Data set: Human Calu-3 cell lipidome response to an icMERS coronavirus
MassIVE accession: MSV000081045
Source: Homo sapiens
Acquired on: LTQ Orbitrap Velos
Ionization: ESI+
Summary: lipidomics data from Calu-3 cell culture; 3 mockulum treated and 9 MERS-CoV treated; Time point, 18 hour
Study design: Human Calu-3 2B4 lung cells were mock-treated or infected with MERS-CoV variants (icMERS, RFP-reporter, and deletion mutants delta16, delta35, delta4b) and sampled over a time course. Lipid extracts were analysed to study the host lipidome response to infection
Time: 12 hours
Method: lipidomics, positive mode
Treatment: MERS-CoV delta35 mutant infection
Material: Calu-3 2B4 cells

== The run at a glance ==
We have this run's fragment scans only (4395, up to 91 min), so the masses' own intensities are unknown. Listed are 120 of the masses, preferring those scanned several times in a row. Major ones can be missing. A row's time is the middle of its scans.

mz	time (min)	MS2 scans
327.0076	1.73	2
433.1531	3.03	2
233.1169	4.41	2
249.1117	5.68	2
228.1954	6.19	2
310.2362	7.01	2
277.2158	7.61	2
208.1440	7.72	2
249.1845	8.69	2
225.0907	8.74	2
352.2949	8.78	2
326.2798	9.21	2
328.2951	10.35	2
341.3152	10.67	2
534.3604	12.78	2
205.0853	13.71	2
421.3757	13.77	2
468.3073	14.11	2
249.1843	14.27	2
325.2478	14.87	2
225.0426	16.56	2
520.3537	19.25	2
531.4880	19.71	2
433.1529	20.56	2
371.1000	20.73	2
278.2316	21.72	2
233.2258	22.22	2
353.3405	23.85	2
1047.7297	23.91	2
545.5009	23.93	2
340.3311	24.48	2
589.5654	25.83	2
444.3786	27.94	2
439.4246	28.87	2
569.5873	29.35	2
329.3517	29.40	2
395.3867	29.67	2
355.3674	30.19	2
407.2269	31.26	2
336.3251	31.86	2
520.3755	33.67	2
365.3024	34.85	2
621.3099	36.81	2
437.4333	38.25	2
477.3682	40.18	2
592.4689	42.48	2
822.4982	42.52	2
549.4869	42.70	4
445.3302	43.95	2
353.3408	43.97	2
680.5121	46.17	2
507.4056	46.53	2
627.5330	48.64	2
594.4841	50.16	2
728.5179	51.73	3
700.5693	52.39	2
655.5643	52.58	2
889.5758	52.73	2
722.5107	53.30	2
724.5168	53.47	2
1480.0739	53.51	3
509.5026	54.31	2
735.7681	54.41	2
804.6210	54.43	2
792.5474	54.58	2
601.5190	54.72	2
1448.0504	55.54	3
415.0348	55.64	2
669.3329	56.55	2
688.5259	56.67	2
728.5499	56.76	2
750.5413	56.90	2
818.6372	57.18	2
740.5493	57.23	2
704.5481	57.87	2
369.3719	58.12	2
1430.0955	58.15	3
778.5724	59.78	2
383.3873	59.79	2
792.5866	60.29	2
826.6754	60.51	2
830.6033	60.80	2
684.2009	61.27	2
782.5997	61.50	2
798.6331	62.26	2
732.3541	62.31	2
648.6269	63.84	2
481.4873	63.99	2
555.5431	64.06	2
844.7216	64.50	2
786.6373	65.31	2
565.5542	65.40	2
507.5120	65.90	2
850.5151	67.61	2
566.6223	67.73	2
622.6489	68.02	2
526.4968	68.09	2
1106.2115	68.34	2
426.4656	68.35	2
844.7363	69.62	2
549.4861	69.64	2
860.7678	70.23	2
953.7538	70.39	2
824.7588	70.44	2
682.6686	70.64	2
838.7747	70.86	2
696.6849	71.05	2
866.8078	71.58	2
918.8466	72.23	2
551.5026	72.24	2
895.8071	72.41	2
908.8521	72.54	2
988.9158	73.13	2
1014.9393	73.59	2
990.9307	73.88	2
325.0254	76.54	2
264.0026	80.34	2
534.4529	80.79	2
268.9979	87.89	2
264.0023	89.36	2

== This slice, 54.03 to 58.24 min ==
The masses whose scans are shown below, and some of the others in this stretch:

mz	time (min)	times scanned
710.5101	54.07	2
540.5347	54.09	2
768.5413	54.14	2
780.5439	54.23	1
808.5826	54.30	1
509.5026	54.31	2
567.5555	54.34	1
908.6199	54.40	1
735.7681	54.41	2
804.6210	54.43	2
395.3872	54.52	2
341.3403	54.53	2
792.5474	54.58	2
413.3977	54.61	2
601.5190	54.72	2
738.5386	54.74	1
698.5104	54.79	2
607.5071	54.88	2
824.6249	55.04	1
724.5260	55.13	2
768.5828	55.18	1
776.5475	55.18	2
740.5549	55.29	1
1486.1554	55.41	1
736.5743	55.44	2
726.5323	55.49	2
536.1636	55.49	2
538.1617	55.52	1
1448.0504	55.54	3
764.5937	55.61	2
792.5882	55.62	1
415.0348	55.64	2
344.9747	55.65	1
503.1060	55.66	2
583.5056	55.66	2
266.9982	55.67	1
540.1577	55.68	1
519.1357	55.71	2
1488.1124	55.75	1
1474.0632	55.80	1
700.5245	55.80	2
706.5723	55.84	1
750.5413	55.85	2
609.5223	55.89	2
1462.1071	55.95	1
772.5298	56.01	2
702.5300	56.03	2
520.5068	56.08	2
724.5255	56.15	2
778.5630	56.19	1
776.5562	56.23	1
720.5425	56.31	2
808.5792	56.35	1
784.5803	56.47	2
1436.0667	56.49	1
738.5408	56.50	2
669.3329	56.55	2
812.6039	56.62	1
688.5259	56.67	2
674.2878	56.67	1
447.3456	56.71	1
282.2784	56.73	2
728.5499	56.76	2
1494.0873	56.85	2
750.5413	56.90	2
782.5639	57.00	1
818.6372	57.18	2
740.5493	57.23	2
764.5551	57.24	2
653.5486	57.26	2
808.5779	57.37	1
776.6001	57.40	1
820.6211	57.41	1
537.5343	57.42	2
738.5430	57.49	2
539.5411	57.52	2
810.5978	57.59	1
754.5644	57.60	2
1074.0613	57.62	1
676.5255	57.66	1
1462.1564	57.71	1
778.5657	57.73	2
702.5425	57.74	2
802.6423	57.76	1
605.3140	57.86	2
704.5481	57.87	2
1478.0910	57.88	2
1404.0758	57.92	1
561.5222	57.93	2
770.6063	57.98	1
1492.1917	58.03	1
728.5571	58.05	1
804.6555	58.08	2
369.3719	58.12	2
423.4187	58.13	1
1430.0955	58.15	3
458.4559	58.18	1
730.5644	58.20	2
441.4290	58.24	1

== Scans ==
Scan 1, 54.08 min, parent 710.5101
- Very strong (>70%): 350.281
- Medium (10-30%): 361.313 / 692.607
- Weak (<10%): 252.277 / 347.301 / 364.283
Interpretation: The ion is C40H73NO7P+. This scan alone may not settle the call. Estimated probability 0.98.
Annotated peaks: m/z 350.281 C18H41NO3P+; m/z 364.283 C22H38NO3+

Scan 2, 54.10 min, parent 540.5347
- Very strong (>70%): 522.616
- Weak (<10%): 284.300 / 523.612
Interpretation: Reads as inorganic or metal-containing ion. Estimated probability 0.65.

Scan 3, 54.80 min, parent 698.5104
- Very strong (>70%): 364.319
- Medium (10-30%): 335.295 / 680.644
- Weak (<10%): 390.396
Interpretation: The ion is C39H73NO7P+. This scan alone may not settle the call. Estimated probability 0.97.
Annotated peaks: m/z 335.295 C22H39O2+; m/z 364.319 C23H42NO2+

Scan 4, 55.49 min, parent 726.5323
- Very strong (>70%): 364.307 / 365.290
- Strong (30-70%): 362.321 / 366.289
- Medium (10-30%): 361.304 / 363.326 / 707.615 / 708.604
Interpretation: Best ion formula, uncertain: C41H75NO7P+. The selected precursor is its M+2 isotope peak.

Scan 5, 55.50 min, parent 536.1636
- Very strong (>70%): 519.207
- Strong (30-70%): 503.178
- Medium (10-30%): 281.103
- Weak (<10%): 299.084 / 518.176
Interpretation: Reads as siloxane background ion. This scan alone may not settle the call. Estimated probability 0.93.

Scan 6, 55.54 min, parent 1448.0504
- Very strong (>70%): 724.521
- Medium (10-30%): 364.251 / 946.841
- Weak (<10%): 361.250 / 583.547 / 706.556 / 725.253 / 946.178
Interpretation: Best ion formula, uncertain: C82H149N2O14P2+. This ion alone may not settle the call. Much of the strong signal is not assigned to this ion.

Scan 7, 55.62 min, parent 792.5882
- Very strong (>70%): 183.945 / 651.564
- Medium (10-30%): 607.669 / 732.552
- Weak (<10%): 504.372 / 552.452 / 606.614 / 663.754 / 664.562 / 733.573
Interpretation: Best ion formula, uncertain: C46H83NO7P+. Much of the strong signal is not assigned to this ion.

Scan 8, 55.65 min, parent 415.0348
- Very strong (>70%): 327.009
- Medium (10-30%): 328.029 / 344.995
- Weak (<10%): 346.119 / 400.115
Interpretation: Reads as inorganic or metal-containing ion. This scan alone may not settle the call. Estimated probability 0.78.

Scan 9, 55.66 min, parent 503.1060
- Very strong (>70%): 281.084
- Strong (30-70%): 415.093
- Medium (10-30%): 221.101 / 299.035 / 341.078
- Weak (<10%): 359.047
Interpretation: Reads as siloxane background ion. This scan alone may not settle the call. Estimated probability 0.93.

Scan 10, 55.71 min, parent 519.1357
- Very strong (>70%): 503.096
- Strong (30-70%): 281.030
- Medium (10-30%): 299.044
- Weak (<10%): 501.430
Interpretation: Reads as siloxane background ion. This scan alone may not settle the call. Estimated probability 0.93.

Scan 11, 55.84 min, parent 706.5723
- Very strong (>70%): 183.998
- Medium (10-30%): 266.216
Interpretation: Best ion formula, uncertain: C39H81NO7P+. This scan alone may not settle the call. Much of the strong signal is not assigned to this ion.

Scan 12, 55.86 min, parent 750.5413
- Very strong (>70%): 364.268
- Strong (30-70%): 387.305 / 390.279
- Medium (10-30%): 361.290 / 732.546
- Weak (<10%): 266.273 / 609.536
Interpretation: The ion is C43H77NO7P+. This scan alone may not settle the call.

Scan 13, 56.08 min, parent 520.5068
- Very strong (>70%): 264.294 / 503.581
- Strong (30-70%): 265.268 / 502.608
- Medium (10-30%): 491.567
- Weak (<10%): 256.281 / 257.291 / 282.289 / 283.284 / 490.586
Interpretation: The ion is C34H66NO2+. This scan alone may not settle the call. Much of the strong signal is not assigned to this ion.

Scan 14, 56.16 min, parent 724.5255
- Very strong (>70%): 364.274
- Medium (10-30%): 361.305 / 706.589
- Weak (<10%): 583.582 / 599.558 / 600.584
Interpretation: Best ion formula, uncertain: C41H75NO7P+. This scan alone may not settle the call. Estimated probability 0.77.

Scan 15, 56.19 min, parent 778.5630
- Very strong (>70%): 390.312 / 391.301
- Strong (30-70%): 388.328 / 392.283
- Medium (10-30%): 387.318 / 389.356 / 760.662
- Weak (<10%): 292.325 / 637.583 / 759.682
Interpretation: Best ion formula, uncertain: C45H79NO7P+. The selected precursor is its M+2 isotope peak. Estimated probability 0.56.

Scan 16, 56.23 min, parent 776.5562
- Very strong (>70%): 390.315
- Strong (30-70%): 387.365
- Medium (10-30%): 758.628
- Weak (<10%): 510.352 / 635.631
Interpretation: Tentatively the lipid PE 40:5 (C45H80NO8P, [M+H-H2O]+). This scan alone may not settle the call. Estimated probability 0.67.
Annotated peaks: m/z 390.315 C28H40N+

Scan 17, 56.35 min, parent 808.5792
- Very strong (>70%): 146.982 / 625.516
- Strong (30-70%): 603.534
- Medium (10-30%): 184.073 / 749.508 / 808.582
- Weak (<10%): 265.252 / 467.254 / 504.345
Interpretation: Best ion formula, uncertain: C44H84NNaO8P+. Estimated probability 0.77. Class: Glycerophospholipids.
Annotated peaks: m/z 146.982 C2H5NaO4P+; m/z 265.252 C18H33O+; m/z 467.254 C23H41NaO6P+; m/z 603.534 C39H71O4+; m/z 749.508 C41H75NaO8P+ (loss of C3H9N); m/z 808.582 C44H84NNaO8P+ (precursor)

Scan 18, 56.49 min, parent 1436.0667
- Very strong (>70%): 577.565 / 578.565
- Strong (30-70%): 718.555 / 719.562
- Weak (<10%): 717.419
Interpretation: Best ion formula, uncertain: C78H153N2O16P2+. This ion alone may not settle the call. Much of the strong signal is not assigned to this ion.

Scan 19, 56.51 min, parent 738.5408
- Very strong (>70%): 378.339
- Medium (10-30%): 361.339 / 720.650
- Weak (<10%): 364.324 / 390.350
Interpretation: The ion is C42H77NO7P+. This scan alone may not settle the call.

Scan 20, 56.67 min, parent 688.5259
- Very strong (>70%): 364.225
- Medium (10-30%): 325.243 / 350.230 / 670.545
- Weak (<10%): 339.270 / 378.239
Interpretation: Likely formula C38H74NO7P ([M+H]+, ion C38H75NO7P+). This scan alone may not settle the call. Estimated probability 0.93.
Annotated peaks: m/z 364.225 C17H35NO5P+; m/z 378.239 C18H37NO5P+

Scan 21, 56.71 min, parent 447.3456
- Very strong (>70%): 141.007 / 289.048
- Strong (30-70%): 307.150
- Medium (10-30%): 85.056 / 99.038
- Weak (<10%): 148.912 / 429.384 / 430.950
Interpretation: Best ion formula, uncertain: C28H47O4+. Much of the strong signal is not assigned to this ion.

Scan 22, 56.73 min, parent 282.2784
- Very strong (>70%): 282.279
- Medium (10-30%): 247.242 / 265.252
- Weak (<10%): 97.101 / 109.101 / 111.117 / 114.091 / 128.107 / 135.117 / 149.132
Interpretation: Tentatively the lipid FA 18:1 amide (C18H35NO, [M+H]+). Estimated probability 0.61.
Annotated peaks: m/z 97.101 C7H13+; m/z 109.101 C8H13+; m/z 111.117 C8H15+; m/z 114.091 C6H12NO+; m/z 128.107 C7H14NO+; m/z 135.117 C10H15+; m/z 149.132 C11H17+; m/z 247.242 C18H31+ (loss of H2O + NH3); m/z 265.252 C18H33O+ (loss of NH3); m/z 282.279 C18H36NO+ (precursor)

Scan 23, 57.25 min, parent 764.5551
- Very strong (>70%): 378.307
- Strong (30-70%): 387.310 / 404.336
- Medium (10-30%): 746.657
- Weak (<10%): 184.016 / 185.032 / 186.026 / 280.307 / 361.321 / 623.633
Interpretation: The ion is C44H79NO7P+. This scan alone may not settle the call.

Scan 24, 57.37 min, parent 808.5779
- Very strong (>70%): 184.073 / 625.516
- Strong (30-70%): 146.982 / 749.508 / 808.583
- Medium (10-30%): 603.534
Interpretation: Best ion formula, uncertain: C44H84NNaO8P+. This scan alone may not settle the call. Estimated probability 0.65.
Annotated peaks: m/z 146.982 C2H5NaO4P+; m/z 749.508 C41H75NaO8P+ (loss of C3H9N); m/z 808.583 C44H84NNaO8P+ (precursor)

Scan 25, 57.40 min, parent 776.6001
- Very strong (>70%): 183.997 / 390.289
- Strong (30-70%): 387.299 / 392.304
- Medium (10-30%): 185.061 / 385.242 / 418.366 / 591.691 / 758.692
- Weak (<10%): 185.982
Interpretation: Best ion formula, uncertain: C46H82NO8+. This scan alone may not settle the call.

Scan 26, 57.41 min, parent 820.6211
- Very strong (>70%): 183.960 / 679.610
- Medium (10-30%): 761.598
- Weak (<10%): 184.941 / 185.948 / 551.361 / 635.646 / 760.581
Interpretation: Best ion formula, uncertain: C48H87NO7P+. Much of the strong signal is not assigned to this ion.

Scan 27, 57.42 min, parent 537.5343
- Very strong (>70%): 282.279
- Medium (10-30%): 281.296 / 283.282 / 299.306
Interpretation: Tentatively N-[2-(hexadecanoylamino)ethyl]hexadecanamide, CCCCCCCCCCCCCCCC(=O)NCCNC(=O)CCCCCCCCCCCCCCC or a related isomer (C34H68N2O2, [M+H]+). Estimated probability 0.68.
Annotated peaks: m/z 281.296 C18H37N2+; m/z 282.279 C18H36NO+; m/z 299.306 C18H39N2O+

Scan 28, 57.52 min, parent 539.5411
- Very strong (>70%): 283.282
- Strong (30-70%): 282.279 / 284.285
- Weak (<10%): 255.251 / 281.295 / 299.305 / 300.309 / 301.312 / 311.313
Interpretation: Best ion formula, uncertain: C34H69N2O2+. The selected precursor is its M+2 isotope peak.

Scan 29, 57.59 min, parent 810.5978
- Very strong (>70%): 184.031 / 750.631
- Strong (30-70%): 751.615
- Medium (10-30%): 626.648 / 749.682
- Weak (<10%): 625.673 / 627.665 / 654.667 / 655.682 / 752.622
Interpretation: Best ion formula, uncertain: C46H85NO8P+.

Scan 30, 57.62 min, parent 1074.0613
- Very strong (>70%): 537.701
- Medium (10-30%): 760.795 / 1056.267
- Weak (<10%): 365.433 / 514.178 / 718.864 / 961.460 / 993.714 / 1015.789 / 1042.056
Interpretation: Best ion formula, uncertain: C68H137N4O4+. This ion alone may not settle the call. Much of the strong signal is not assigned to this ion.

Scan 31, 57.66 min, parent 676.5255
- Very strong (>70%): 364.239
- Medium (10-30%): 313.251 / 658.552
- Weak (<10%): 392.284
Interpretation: Tentatively the lipid PC O-29:1 (C37H74NO7P, [M+H]+). Estimated probability 0.69.
Annotated peaks: m/z 313.251 C22H33O+

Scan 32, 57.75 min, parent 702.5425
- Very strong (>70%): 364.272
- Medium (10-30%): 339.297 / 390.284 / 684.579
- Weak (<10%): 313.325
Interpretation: Best ion formula, uncertain: C39H77NO7P+.

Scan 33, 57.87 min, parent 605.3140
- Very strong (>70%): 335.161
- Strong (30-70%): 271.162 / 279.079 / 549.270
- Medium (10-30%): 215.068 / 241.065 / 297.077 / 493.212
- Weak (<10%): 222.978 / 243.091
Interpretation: The ion is C33H51O6P2+. This scan alone may not settle the call.

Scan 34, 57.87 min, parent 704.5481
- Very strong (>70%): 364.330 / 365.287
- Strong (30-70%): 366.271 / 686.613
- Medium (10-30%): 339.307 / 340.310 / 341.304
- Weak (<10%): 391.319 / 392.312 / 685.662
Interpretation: Best ion formula, uncertain: C39H77NO7P+. The selected precursor is its M+2 isotope peak.

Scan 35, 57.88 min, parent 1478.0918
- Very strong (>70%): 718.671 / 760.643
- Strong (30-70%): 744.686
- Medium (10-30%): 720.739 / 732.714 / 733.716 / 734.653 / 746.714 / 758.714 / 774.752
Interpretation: Best ion formula, uncertain: C82H156N2NaO14P2+. This ion alone may not settle the call. Much of the strong signal is not assigned to this ion.

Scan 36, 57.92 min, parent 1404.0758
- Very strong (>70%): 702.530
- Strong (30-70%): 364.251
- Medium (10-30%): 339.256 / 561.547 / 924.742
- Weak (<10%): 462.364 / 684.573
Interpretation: Best ion formula, uncertain: C78H153N2O14P2+. This ion alone may not settle the call. Much of the strong signal is not assigned to this ion.

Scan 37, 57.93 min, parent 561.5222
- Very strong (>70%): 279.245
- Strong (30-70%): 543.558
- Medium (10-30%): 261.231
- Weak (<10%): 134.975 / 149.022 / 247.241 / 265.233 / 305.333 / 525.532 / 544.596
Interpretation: Best ion formula, uncertain: C37H69O3+. This scan alone may not settle the call. Much of the strong signal is not assigned to this ion.

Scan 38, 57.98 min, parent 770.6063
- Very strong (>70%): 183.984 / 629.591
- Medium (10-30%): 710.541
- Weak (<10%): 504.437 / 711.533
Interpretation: Best ion formula, uncertain: C44H85NO7P+. This scan alone may not settle the call.

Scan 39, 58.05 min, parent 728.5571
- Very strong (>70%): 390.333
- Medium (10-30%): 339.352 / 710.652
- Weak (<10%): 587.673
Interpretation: Best ion formula, uncertain: C41H79NO7P+.

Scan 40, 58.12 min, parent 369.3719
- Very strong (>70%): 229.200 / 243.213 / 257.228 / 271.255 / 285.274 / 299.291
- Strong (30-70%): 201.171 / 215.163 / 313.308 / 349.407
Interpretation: Best ion formula, uncertain: C24H49O2+. Much of the strong signal is not assigned to this ion.

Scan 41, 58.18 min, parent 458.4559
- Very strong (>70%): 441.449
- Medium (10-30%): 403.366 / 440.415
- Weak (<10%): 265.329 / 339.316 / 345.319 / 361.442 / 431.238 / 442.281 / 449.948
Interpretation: Best ion formula, uncertain: C28H60NO3+. Much of the strong signal is not assigned to this ion.

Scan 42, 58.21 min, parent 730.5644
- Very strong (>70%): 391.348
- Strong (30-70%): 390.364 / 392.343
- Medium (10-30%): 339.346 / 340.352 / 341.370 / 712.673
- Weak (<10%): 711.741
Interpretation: Best ion formula, uncertain: C41H79NO7P+. The selected precursor is its M+2 isotope peak. Estimated probability 0.54.

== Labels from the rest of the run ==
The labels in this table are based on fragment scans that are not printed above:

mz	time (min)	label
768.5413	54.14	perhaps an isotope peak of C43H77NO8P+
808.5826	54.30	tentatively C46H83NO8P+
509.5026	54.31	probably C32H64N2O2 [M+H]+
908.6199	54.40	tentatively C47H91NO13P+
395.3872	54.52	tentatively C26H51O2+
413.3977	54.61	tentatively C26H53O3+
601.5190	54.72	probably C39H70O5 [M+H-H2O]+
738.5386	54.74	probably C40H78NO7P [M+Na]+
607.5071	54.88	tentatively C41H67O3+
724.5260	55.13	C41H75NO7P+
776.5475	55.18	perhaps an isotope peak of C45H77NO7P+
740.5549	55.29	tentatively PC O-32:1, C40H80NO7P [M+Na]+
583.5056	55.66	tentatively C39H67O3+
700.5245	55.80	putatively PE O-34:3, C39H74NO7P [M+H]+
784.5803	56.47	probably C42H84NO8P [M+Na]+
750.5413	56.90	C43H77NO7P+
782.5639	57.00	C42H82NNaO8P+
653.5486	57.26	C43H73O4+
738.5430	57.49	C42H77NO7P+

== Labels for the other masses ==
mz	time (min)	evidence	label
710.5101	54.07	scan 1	probably C40H73NO7P+
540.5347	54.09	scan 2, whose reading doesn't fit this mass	not assigned
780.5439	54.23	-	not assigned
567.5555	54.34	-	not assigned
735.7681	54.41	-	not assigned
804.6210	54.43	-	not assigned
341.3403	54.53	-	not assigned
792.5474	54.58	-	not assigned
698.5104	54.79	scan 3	probably C39H73NO7P+
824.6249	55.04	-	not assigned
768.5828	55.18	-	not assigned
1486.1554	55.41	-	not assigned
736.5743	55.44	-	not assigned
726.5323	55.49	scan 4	perhaps an isotope peak of C41H75NO7P+
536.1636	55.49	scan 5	probably a siloxane background ion
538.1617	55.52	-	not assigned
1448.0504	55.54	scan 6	tentatively C82H149N2O14P2+ (the spectrum may be mixed)
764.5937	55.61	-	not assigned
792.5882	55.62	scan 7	tentatively C46H83NO7P+ (the spectrum may be mixed)
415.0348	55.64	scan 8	probably an inorganic or metal-containing ion
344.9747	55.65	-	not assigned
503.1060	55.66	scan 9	probably a siloxane background ion
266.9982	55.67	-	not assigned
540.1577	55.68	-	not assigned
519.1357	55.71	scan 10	probably a siloxane background ion
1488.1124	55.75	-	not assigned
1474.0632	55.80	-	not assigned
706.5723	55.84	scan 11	tentatively C39H81NO7P+ (the spectrum may be mixed)
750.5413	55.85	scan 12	probably C43H77NO7P+
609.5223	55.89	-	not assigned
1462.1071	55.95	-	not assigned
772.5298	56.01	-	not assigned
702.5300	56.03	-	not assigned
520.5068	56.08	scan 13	probably C34H66NO2+ (the spectrum may be mixed)
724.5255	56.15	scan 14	tentatively C41H75NO7P+
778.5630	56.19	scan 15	perhaps an isotope peak of C45H79NO7P+
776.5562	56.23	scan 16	tentatively PE 40:5, C45H80NO8P [M+H-H2O]+
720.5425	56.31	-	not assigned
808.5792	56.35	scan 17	tentatively C44H84NNaO8P+
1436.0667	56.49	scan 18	tentatively C78H153N2O16P2+ (the spectrum may be mixed)
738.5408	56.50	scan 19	probably C42H77NO7P+
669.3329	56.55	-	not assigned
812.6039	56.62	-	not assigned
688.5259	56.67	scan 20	probably C38H74NO7P [M+H]+
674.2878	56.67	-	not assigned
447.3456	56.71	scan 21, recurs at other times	tentatively C28H47O4+ (the spectrum may be mixed) (perhaps background, or a peak's tail)
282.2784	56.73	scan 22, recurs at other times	tentatively FA 18:1 amide, C18H35NO [M+H]+, usually a lab contaminant (perhaps background, or a peak's tail)
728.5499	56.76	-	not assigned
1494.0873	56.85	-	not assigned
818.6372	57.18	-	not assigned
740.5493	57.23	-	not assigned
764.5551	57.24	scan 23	probably C44H79NO7P+
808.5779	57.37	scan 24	tentatively C44H84NNaO8P+
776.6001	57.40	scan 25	tentatively C46H82NO8+
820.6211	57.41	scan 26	tentatively C48H87NO7P+ (the spectrum may be mixed)
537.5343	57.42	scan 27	tentatively N-[2-(hexadecanoylamino)ethyl]hexadecanamide or an isomer, C34H68N2O2 [M+H]+, usually a lab contaminant
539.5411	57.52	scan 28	perhaps an isotope peak of C34H69N2O2+
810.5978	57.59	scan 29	tentatively C46H85NO8P+
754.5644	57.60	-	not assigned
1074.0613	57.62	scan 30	tentatively C68H137N4O4+ (the spectrum may be mixed)
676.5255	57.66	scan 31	tentatively PC O-29:1, C37H74NO7P [M+H]+
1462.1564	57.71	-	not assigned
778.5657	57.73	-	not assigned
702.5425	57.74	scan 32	tentatively C39H77NO7P+
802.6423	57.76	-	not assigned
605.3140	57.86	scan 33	probably C33H51O6P2+
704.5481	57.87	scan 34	perhaps an isotope peak of C39H77NO7P+
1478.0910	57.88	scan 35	tentatively C82H156N2NaO14P2+ (the spectrum may be mixed)
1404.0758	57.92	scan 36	tentatively C78H153N2O14P2+ (the spectrum may be mixed)
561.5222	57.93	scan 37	tentatively C37H69O3+ (the spectrum may be mixed)
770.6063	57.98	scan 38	tentatively C44H85NO7P+
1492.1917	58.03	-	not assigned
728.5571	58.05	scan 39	tentatively C41H79NO7P+
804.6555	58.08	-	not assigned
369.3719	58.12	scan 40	tentatively C24H49O2+ (the spectrum may be mixed)
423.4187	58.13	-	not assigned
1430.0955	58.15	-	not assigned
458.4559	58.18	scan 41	tentatively C28H60NO3+ (the spectrum may be mixed)
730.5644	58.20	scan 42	perhaps an isotope peak of C41H79NO7P+
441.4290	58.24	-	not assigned